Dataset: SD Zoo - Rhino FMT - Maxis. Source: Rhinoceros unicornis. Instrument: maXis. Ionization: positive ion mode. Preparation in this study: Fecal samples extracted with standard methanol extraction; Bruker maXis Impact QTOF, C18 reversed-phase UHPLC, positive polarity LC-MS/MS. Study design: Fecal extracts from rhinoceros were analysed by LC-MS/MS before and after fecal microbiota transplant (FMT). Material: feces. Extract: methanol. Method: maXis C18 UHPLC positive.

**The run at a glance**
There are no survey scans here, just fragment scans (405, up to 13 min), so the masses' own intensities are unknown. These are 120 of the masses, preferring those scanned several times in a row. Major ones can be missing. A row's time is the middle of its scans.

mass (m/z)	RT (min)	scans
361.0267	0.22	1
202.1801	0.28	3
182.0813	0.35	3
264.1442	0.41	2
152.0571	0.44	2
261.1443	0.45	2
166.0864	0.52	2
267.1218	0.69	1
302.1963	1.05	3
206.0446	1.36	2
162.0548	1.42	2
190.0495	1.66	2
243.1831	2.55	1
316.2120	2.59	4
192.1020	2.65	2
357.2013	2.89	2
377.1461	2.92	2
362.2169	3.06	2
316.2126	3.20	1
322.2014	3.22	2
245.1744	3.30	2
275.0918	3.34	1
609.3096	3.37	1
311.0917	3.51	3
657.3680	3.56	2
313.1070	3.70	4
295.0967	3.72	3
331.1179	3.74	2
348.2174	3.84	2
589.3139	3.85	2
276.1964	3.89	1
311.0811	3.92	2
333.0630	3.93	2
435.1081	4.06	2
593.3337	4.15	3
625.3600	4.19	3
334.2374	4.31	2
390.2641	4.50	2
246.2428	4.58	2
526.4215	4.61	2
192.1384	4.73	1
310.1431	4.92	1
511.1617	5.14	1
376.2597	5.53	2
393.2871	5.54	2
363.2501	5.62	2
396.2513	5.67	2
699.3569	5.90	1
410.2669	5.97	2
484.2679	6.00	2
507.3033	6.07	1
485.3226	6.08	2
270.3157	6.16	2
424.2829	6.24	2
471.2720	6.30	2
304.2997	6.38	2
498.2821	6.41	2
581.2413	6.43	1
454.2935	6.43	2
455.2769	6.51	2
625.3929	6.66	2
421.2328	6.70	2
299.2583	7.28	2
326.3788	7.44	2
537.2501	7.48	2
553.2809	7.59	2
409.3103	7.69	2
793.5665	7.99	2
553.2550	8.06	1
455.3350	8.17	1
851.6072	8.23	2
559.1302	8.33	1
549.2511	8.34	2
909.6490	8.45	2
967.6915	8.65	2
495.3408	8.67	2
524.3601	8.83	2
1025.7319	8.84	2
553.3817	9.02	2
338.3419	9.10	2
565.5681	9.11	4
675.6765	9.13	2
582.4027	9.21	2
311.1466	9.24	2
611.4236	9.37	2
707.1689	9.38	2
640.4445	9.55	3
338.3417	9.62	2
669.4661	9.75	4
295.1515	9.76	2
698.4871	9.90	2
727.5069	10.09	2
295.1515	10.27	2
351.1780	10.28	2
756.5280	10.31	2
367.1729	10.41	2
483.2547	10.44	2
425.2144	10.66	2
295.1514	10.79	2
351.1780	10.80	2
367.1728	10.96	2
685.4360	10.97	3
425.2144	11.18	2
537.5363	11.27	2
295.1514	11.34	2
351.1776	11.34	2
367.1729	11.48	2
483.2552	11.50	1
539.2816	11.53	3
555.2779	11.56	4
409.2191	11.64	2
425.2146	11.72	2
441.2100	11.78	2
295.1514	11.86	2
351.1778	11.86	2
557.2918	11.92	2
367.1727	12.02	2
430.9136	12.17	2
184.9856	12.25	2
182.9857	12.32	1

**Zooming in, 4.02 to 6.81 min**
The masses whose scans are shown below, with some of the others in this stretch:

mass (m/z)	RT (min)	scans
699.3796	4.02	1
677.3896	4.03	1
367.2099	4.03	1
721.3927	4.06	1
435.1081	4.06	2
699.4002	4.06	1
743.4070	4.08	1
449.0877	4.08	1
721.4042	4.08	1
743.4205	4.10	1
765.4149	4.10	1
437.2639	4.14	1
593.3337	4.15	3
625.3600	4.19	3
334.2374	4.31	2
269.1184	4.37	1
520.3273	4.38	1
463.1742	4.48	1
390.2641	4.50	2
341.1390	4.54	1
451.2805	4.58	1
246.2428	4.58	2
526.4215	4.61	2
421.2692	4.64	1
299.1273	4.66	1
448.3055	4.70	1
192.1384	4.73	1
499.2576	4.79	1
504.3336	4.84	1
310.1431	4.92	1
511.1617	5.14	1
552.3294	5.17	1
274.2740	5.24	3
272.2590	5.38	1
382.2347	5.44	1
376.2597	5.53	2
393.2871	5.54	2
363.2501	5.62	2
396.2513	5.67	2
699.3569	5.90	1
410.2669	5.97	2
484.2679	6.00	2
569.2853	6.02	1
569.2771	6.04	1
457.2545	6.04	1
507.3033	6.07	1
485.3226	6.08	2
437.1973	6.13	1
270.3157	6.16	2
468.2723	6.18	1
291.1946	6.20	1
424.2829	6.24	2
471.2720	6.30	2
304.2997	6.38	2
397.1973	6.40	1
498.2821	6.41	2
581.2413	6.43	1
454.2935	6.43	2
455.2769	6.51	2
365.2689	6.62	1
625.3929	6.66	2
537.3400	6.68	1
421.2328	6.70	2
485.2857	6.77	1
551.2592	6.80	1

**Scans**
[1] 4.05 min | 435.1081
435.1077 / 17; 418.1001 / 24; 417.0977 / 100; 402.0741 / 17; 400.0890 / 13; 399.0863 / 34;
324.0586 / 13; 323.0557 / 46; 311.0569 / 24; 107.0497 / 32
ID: Composition C24H19O8+; not identified further. Confidence 0.99.
Annotated peaks: 435.1077 = precursor | 417.0977 = C24H17O7+ (loss of H2O) | 402.0741 = C23H14O7+• | 399.0863 = C24H15O6+ (loss of 2 H2O) | 323.0557 = C18H11O6+ (loss of C6H8O2) | 311.0569 = C17H11O6+ (loss of C7H8O2) | 107.0497 = C7H7O+

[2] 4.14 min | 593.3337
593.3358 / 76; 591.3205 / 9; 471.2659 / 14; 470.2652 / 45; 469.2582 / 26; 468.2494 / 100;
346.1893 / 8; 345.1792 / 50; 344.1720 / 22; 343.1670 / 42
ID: Ion C33H45N4O6+, likely [M+H]+ of C33H44N4O6; structure open. Confidence 0.84. Class: Tetrapyrroles and derivatives.
Annotated peaks: 593.3358 = precursor | 470.2652 = C26H36N3O5+ (loss of C7H9NO) | 469.2582 = C28H37O6+ (loss of C5H8N4) | 468.2494 = C26H34N3O5+ (loss of C7H11NO) | 345.1792 = C14H25N4O6+ | 344.1720 = C19H24N2O4+• | 343.1670 = C19H23N2O4+
Possible structures for C33H44N4O6 [M+H]+ (probability): CCC1=C(C)C(=O)NC1CC1=NC(=Cc2[nH]c(CC3NC(=O)C(CC)C3C)c(C)c2CCC(=O)O)C(CCC(=O)O)=C1C (in silico): 12% | CCC=C(C)C(Cc1[nH]c(C=C2N=C(CC3NC(=O)C(C)=C3CC)C(C)=C2CCC(=O)O)c(CCC(=O)O)c1C)NC=O: 4% | not listed: 84%

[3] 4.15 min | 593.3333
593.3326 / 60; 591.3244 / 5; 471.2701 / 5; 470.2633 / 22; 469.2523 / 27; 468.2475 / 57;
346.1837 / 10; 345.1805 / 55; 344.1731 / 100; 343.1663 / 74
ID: Ion C33H45N4O6+, likely [M+H]+ of C33H44N4O6; structure open. Confidence 0.87. Class: Tetrapyrroles and derivatives.
Annotated peaks: 593.3326 = precursor | 470.2633 = C26H36N3O5+ (loss of C7H9NO) | 345.1805 = C19H25N2O4+ | 344.1731 = C19H24N2O4+• | 343.1663 = C19H23N2O4+
Possible structures for C33H44N4O6 [M+H]+ (probability): CCC1=C(C)C(=O)NC1CC1=NC(=Cc2[nH]c(CC3NC(=O)C(CC)C3C)c(C)c2CCC(=O)O)C(CCC(=O)O)=C1C (in silico): 12% | CCC=C(C)C(Cc1[nH]c(C=C2N=C(CC3NC(=O)C(C)=C3CC)C(C)=C2CCC(=O)O)c(CCC(=O)O)c1C)NC=O: 4% | not listed: 84%

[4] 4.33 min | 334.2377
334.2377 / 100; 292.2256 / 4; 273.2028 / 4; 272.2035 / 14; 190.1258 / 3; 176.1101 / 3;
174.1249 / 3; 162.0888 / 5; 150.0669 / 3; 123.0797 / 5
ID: Tentative composition C20H32NO3+.

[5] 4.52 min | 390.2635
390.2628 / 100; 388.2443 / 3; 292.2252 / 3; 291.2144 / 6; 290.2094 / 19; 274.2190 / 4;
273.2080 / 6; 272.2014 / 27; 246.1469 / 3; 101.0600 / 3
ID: Composition C23H36NO4+; not identified further. A better scan would help confirm this. Confidence 0.97.
Annotated peaks: 390.2628 = precursor | 273.2080 = C15H29O4+ (loss of C8H7N) | 272.2014 = C18H26NO+ (loss of C5H10O3) | 101.0600 = C5H9O2+

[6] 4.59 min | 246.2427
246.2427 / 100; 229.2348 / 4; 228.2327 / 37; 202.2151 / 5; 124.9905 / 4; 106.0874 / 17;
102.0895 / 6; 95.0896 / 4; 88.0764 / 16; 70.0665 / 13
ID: Composition C14H32NO2+; not identified further. A better scan would help confirm this. Confidence 0.98.
Annotated peaks: 246.2427 = precursor | 228.2327 = C14H30NO+ (loss of H2O)

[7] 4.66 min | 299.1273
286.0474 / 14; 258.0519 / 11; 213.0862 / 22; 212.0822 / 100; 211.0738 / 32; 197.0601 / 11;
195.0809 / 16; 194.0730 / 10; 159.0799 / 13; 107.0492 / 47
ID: Tentative composition C18H19O4+. A better scan would help confirm this.

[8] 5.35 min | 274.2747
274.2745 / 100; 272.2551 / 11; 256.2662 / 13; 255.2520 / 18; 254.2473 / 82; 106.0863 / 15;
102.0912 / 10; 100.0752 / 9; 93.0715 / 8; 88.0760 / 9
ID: Composition C16H36NO2+; not identified further.

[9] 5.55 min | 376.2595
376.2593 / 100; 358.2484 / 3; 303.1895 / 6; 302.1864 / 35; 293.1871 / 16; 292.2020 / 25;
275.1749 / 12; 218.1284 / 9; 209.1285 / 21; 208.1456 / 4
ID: Composition C21H34N3O3+; not identified further. Confidence 0.94.
Annotated peaks: 376.2593 = precursor | 358.2484 = C21H32N3O2+ (loss of H2O) | 302.1864 = C17H24N3O2+ (loss of C4H10O) | 293.1871 = C16H25N2O3+ (loss of C5H9N) | 292.2020 = C16H26N3O2+ (loss of C5H8O) | 275.1749 = C16H23N2O2+ (loss of C5H11NO) | 218.1284 = C12H16N3O+ (loss of C9H18O2) | 209.1285 = C11H17N2O2+ (loss of C10H17NO) | 208.1456 = C11H18N3O+ (loss of C10H16O2)

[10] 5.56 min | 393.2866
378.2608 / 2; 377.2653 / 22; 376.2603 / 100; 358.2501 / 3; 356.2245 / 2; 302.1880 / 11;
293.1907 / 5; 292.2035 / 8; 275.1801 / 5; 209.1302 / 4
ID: Tentatively CC(C)(C)C(=O)Nc1cc(NC(=O)C(C)(C)C)cc(NC(=O)C(C)(C)C)c1 (C21H33N3O3, [M+NH4]+). Confidence 0.67.
Annotated peaks: 376.2603 = C21H34N3O3+ (loss of NH3) | 302.1880 = C19H26O3+• | 292.2035 = C16H26N3O2+ (loss of C5H11NO)
Possible structures for C21H33N3O3 [M+NH4]+ (probability): CC(C)(C)C(=O)Nc1cc(NC(=O)C(C)(C)C)cc(NC(=O)C(C)(C)C)c1: 67% | N-[3,5-bis(2-methylbutanoylamino)phenyl]-2-methylbutanamide, CCC(C)C(=O)Nc1cc(NC(=O)C(C)CC)cc(NC(=O)C(C)CC)c1: 5% | not listed: 28%

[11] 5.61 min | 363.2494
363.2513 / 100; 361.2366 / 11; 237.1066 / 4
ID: Tentative composition C20H36NaO4+. A better scan would help confirm this.

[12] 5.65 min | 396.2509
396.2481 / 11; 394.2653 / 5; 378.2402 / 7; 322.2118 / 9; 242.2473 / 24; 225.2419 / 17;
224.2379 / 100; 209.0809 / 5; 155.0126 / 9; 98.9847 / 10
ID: Ion C18H39NO6P+, likely [M+H]+ of C18H38NO6P; structure open. Confidence 0.78.
Annotated peaks: 396.2481 = precursor | 378.2402 = C18H37NO5P+ (loss of H2O) | 242.2473 = C15H32NO+ (loss of C3H7O5P) | 224.2379 = C15H30N+ (loss of C3H9O6P) | 98.9847 = H4O4P+

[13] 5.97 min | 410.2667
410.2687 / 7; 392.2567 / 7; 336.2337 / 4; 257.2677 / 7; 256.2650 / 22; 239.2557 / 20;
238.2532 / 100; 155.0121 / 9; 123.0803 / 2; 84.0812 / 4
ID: Lipid LPE O-14:1 (C19H40NO6P, [M+H]+); chains and positions are not fixed. Confidence 0.92.
Annotated peaks: 410.2687 = precursor | 392.2567 = C19H39NO5P+ (loss of H2O) | 256.2650 = C16H34NO+ (loss of C3H7O5P) | 238.2532 = C16H32N+ (loss of C3H9O6P) | 84.0812 = C5H10N+

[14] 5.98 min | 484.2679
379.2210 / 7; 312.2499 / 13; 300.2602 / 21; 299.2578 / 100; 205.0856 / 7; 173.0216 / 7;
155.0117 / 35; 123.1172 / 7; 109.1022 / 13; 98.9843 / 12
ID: Composition C21H43NO9P+; not identified further. Confidence 1.00. Class: Glycerophospholipids.
Annotated peaks: 299.2578 = C18H35O3+ (loss of C3H8NO6P) | 205.0856 = C12H13O3+ | 173.0216 = C3H10O6P+ | 123.1172 = C9H15+ | 109.1022 = C8H13+ | 98.9843 = H4O4P+

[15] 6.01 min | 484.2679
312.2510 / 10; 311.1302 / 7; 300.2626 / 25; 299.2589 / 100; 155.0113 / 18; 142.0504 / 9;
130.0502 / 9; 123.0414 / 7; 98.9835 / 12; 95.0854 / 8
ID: Composition C21H43NO9P+; not identified further. Confidence 1.00. Class: Glycerophospholipids.
Annotated peaks: 299.2589 = C18H35O3+ (loss of C3H8NO6P) | 155.0113 = C3H8O5P+ | 142.0504 = C6H8NO3+ | 130.0502 = C5H8NO3+ | 98.9835 = H4O4P+ | 95.0854 = C7H11+

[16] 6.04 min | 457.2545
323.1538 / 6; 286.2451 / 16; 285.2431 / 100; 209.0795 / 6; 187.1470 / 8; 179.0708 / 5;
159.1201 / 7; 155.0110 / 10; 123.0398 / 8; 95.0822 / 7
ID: Tentatively the lipid LPG 14:0 (C20H41O9P, [M+H]+). Confidence 0.63.
Annotated peaks: 285.2431 = C17H33O3+ (loss of C3H9O6P) | 179.0708 = C10H11O3+ | 155.0110 = C3H8O5P+

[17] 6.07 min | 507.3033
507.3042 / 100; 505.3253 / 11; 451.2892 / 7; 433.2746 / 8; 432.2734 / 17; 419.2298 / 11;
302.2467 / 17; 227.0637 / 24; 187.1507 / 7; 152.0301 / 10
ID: Ion C25H44N2NaO7+, likely [M+Na]+ of C25H44N2O7; structure open. Confidence 0.91. Class: Carboxylic acids and derivatives. A better scan would help confirm this.
Annotated peaks: 507.3042 = precursor | 432.2734 = C23H39NNaO5+ (loss of C2H5NO2) | 302.2467 = C18H33NNaO+ | 227.0637 = C7H12N2NaO5+
Possible structures for C25H44N2O7 [M+Na]+ (probability): O=CCCCCCCCCCCCCCCCCC(=O)NC(CCC(=O)NCC(=O)O)C(=O)O: 39% | not listed: 61%

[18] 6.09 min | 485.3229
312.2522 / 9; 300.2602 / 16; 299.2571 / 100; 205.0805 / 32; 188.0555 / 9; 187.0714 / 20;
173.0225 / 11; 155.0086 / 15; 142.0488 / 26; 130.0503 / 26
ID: Comes out with scan 17, and together they fit one molecule, C25H44N2O7, as [M+Na]+ there and [M+H]+ here. That would make the ion C25H45N2O7+.
Annotated peaks: 312.2522 = C18H34NO3+ (loss of C7H11NO4) | 299.2571 = C18H35O3+ (loss of C7H10N2O4) | 188.0555 = C7H10NO5+ | 187.0714 = C7H11N2O4+ | 155.0086 = C5H3N2O4+ | 130.0503 = C5H8NO3+

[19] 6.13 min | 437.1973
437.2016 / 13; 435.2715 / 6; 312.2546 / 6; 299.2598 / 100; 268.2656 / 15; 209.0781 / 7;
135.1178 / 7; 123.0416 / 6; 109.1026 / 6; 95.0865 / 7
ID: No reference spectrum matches. Formula: undetermined. By mass alone: 135.1178 C10H15+, 95.0865 C7H11+.

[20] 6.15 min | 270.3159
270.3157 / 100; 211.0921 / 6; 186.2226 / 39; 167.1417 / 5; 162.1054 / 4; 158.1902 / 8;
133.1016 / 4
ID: Composition C18H40N+; not identified further. Confidence 1.00. Class: Organonitrogen compounds.
Annotated peaks: 270.3157 = precursor | 186.2226 = C12H28N+ (loss of C6H12) | 158.1902 = C10H24N+ (loss of C8H16)

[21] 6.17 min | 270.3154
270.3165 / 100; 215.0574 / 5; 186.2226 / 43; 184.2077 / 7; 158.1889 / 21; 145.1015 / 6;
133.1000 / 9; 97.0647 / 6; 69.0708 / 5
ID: Composition C18H40N+; not identified further.

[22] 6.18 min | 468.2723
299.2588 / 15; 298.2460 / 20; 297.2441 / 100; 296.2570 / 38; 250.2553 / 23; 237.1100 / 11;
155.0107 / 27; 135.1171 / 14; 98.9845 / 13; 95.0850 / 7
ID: Composition C21H43NO8P+; not identified further. Confidence 0.95. Class: Glycerophospholipids.
Annotated peaks: 299.2588 = C18H35O3+ (loss of C3H8NO5P) | 297.2441 = C18H33O3+ (loss of C3H10NO5P) | 155.0107 = C3H8O5P+ | 135.1171 = C10H15+ | 98.9845 = H4O4P+ | 95.0850 = C7H11+

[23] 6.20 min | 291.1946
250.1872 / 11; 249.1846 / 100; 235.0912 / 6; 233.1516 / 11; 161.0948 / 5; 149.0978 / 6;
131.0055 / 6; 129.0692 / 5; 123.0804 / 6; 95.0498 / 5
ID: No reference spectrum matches. Candidate ion formulas, none certain: C18H27O3+, score 0.55. Under C18H27O3+: assigned ions: 249.1846 C16H25O2+, 129.0692 C10H9+, 123.0804 C8H11O+, 95.0498 C6H7O+. Losses from the precursor: C2H2O to 249.1846.

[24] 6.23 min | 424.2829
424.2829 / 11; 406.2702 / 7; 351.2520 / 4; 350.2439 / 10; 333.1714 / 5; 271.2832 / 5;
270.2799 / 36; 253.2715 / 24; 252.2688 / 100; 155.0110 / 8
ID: Ion C20H43NO6P+, likely [M+H]+ of C20H42NO6P; structure open. Confidence 0.88. Class: Glycerophospholipids.
Annotated peaks: 424.2829 = precursor | 406.2702 = C20H41NO5P+ (loss of H2O) | 270.2799 = C17H36NO+ (loss of C3H7O5P) | 252.2688 = C17H34N+ (loss of C3H9O6P) | 155.0110 = C3H8O5P+

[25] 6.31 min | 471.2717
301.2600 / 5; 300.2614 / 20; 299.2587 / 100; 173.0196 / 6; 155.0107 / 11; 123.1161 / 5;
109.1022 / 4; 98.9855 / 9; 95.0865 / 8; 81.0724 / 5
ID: Tentatively the lipid LPG 15:0 (C21H43O9P, [M+H]+). A better scan would help confirm this. Confidence 0.69.
Annotated peaks: 299.2587 = C18H35O3+ (loss of C3H9O6P) | 155.0107 = C3H8O5P+ | 123.1161 = C9H15+ | 109.1022 = C8H13+ | 95.0865 = C7H11+

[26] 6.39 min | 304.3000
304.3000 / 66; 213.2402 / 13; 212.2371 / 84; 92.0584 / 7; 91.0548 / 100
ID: [M]+ of C21H38N: Benzododecinium, CCCCCCCCCCCC[N+](C)(C)Cc1ccccc1, or an isomer much like it. Confidence 0.96. Class: Benzene and substituted derivatives.
Annotated peaks: 304.3000 = precursor | 212.2371 = C14H30N+ (loss of C7H8) | 91.0548 = C7H7+

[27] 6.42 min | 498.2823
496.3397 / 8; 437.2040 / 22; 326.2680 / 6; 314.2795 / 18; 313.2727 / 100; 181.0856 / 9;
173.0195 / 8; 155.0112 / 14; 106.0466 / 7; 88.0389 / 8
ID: Composition C22H45NO9P+; not identified further. Confidence 1.00.
Annotated peaks: 326.2680 = C19H36NO3+ (loss of C3H9O6P) | 313.2727 = C19H37O3+ (loss of C3H8NO6P) | 181.0856 = C10H13O3+ | 155.0112 = C3H8O5P+ | 88.0389 = C3H6NO2+

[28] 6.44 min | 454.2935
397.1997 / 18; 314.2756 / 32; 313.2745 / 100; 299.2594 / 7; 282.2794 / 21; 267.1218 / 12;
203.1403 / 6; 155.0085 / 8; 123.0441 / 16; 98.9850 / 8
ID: Fragments are those of a lysophosphatidylethanolamine. Mass fits LPE 16:0, C21H44NO7P, as [M+H]+.
Annotated peaks: 313.2745 = C19H37O3+ (loss of C2H8NO4P) | 299.2594 = C18H35O3+ (loss of C3H10NO4P) | 282.2794 = C18H36NO+ (loss of C3H9O6P) | 123.0441 = C7H7O2+ | 98.9850 = H4O4P+

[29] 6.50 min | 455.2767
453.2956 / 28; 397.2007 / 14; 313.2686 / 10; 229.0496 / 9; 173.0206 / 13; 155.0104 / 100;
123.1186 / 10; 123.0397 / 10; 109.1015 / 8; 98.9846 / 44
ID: Ion C21H44O8P+, likely [M+H]+ of C21H43O8P; structure open. Confidence 0.90. Class: Glycerophospholipids. A better scan would help confirm this.
Annotated peaks: 397.2007 = C17H34O8P+ (loss of C4H10) | 173.0206 = C3H10O6P+ | 155.0104 = C3H8O5P+ | 109.1015 = C8H13+ | 98.9846 = H4O4P+

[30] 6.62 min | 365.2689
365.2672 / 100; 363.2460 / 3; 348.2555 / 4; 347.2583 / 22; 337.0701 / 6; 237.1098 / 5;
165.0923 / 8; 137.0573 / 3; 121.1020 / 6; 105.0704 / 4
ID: Composition C22H37O4+; not identified further. Confidence 0.95.
Annotated peaks: 365.2672 = precursor | 347.2583 = C22H35O3+ (loss of H2O) | 165.0923 = C10H13O2+ | 121.1020 = C9H13+ | 105.0704 = C8H9+

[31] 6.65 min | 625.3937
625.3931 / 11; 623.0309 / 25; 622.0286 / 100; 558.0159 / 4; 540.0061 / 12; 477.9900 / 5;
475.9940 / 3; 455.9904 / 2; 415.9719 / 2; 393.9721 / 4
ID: Tentative composition C34H57O10+. The call may need more than this one scan. Some main peaks are unassigned, so the spectrum may be mixed.

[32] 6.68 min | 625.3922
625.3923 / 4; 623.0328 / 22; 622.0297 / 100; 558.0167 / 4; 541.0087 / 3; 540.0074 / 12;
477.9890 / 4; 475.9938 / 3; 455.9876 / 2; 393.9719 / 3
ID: Tentative composition C34H57O10+. The call may need more than this one scan. Some main peaks are unassigned, so the spectrum may be mixed.

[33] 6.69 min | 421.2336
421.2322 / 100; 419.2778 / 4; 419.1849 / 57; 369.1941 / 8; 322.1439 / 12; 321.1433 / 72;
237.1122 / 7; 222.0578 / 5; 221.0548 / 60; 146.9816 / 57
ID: Ion C18H39NaO7P+, likely [M+Na]+ of C18H39O7P; structure open. Confidence 0.94. Class: Organic phosphoric acids and derivatives.
Annotated peaks: 421.2322 = precursor | 321.1433 = C12H27NaO6P+ (loss of C6H12O) | 221.0548 = C6H15NaO5P+ | 146.9816 = C2H5NaO4P+
Possible structures for C18H39O7P [M+Na]+ (probability): Tri(butoxyethyl)phosphate, CCCCOCCOP(=O)(OCCOCCCC)OCCOCCCC: 16% | not listed: 84%

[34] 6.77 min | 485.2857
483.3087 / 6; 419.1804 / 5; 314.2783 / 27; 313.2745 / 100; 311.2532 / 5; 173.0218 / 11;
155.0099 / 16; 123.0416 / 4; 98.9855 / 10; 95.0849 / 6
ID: Tentatively the lipid LPG 16:0 (C22H45O9P, [M+H]+). A better scan would help confirm this. Confidence 0.66.
Annotated peaks: 313.2745 = C19H37O3+ (loss of C3H9O6P) | 173.0218 = C3H10O6P+ | 155.0099 = C3H8O5P+ | 95.0849 = C7H11+

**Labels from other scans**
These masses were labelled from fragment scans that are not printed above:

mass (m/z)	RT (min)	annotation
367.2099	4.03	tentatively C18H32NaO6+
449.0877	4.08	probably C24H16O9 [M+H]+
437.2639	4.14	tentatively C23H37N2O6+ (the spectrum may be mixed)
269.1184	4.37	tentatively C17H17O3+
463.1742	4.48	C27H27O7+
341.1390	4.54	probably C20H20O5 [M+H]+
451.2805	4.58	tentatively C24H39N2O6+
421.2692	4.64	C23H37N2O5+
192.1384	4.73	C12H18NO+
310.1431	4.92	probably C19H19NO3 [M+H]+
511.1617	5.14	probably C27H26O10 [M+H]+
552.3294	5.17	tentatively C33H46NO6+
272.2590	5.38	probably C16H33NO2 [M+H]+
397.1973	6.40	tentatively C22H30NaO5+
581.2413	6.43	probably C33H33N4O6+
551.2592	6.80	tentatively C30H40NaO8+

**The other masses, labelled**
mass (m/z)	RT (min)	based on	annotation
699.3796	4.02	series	probably a PEG-type polymer or detergent, one of a series 44.026 Da apart in neutral mass
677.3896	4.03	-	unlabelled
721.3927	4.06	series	probably a PEG-type polymer or detergent, one of a series 44.026 Da apart in neutral mass
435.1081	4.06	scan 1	C24H19O8+
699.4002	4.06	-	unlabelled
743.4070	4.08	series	probably a PEG-type polymer or detergent, one of a series 44.026 Da apart in neutral mass
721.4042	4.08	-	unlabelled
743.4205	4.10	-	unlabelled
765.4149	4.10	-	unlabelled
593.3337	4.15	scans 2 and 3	probably C33H44N4O6 [M+H]+
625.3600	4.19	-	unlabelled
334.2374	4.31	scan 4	tentatively C20H32NO3+
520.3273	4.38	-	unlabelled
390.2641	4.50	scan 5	probably C23H36NO4+
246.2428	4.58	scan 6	probably C14H32NO2+
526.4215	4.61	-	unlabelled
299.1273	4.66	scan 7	tentatively C18H19O4+
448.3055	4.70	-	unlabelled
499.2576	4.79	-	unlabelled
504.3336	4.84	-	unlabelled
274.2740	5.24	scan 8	probably C16H36NO2+
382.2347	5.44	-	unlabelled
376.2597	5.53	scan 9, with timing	probably [M+H]+ of the molecule that gives 393.2871 (C21H33N3O3), usually a lab contaminant
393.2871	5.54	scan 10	tentatively CC(C)(C)C(=O)Nc1cc(NC(=O)C(C)(C)C)cc(NC(=O)C(C)(C)C)c1, C21H33N3O3 [M+NH4]+, usually a lab contaminant
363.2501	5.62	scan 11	tentatively C20H36NaO4+
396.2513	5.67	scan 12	probably C18H38NO6P [M+H]+
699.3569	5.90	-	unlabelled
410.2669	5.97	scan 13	LPE O-14:1, C19H40NO6P [M+H]+
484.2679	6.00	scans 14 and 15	C21H43NO9P+
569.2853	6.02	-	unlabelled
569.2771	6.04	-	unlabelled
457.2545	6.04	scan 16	tentatively LPG 14:0, C20H41O9P [M+H]+
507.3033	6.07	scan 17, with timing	probably [M+Na]+ of the molecule that gives 485.3226 (C25H44N2O7)
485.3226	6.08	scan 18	probably C25H44N2O7 [M+H]+
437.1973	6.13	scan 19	unlabelled
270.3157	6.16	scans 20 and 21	C18H40N+
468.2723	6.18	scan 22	C21H43NO8P+
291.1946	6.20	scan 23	unlabelled
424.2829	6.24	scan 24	probably C20H42NO6P [M+H]+
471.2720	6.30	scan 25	tentatively LPG 15:0, C21H43O9P [M+H]+
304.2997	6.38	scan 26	Benzododecinium or an isomer, C21H38N [M]+, usually a lab contaminant
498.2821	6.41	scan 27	C22H45NO9P+
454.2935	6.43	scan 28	LPE 16:0, C21H44NO7P [M+H]+
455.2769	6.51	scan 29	probably C21H43O8P [M+H]+
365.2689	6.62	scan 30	C22H37O4+
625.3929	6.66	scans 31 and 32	tentatively C34H57O10+ (the spectrum may be mixed)
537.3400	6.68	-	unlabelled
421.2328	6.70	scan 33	probably C18H39O7P [M+Na]+
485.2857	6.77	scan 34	tentatively LPG 16:0, C22H45O9P [M+H]+

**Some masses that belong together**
- At 5.54 min, 2 masses probably come from one molecule, tentatively CC(C)(C)C(=O)Nc1cc(NC(=O)C(C)(C)C)cc(NC(=O)C(C)(C)C)c1 (C21H33N3O3), usually a lab contaminant: 393.2871 [M+NH4]+ and 376.2597 [M+H]+.
- At 6.08 min, 2 masses probably come from one molecule, C25H44N2O7: 485.3226 [M+H]+ and 507.3033 [M+Na]+.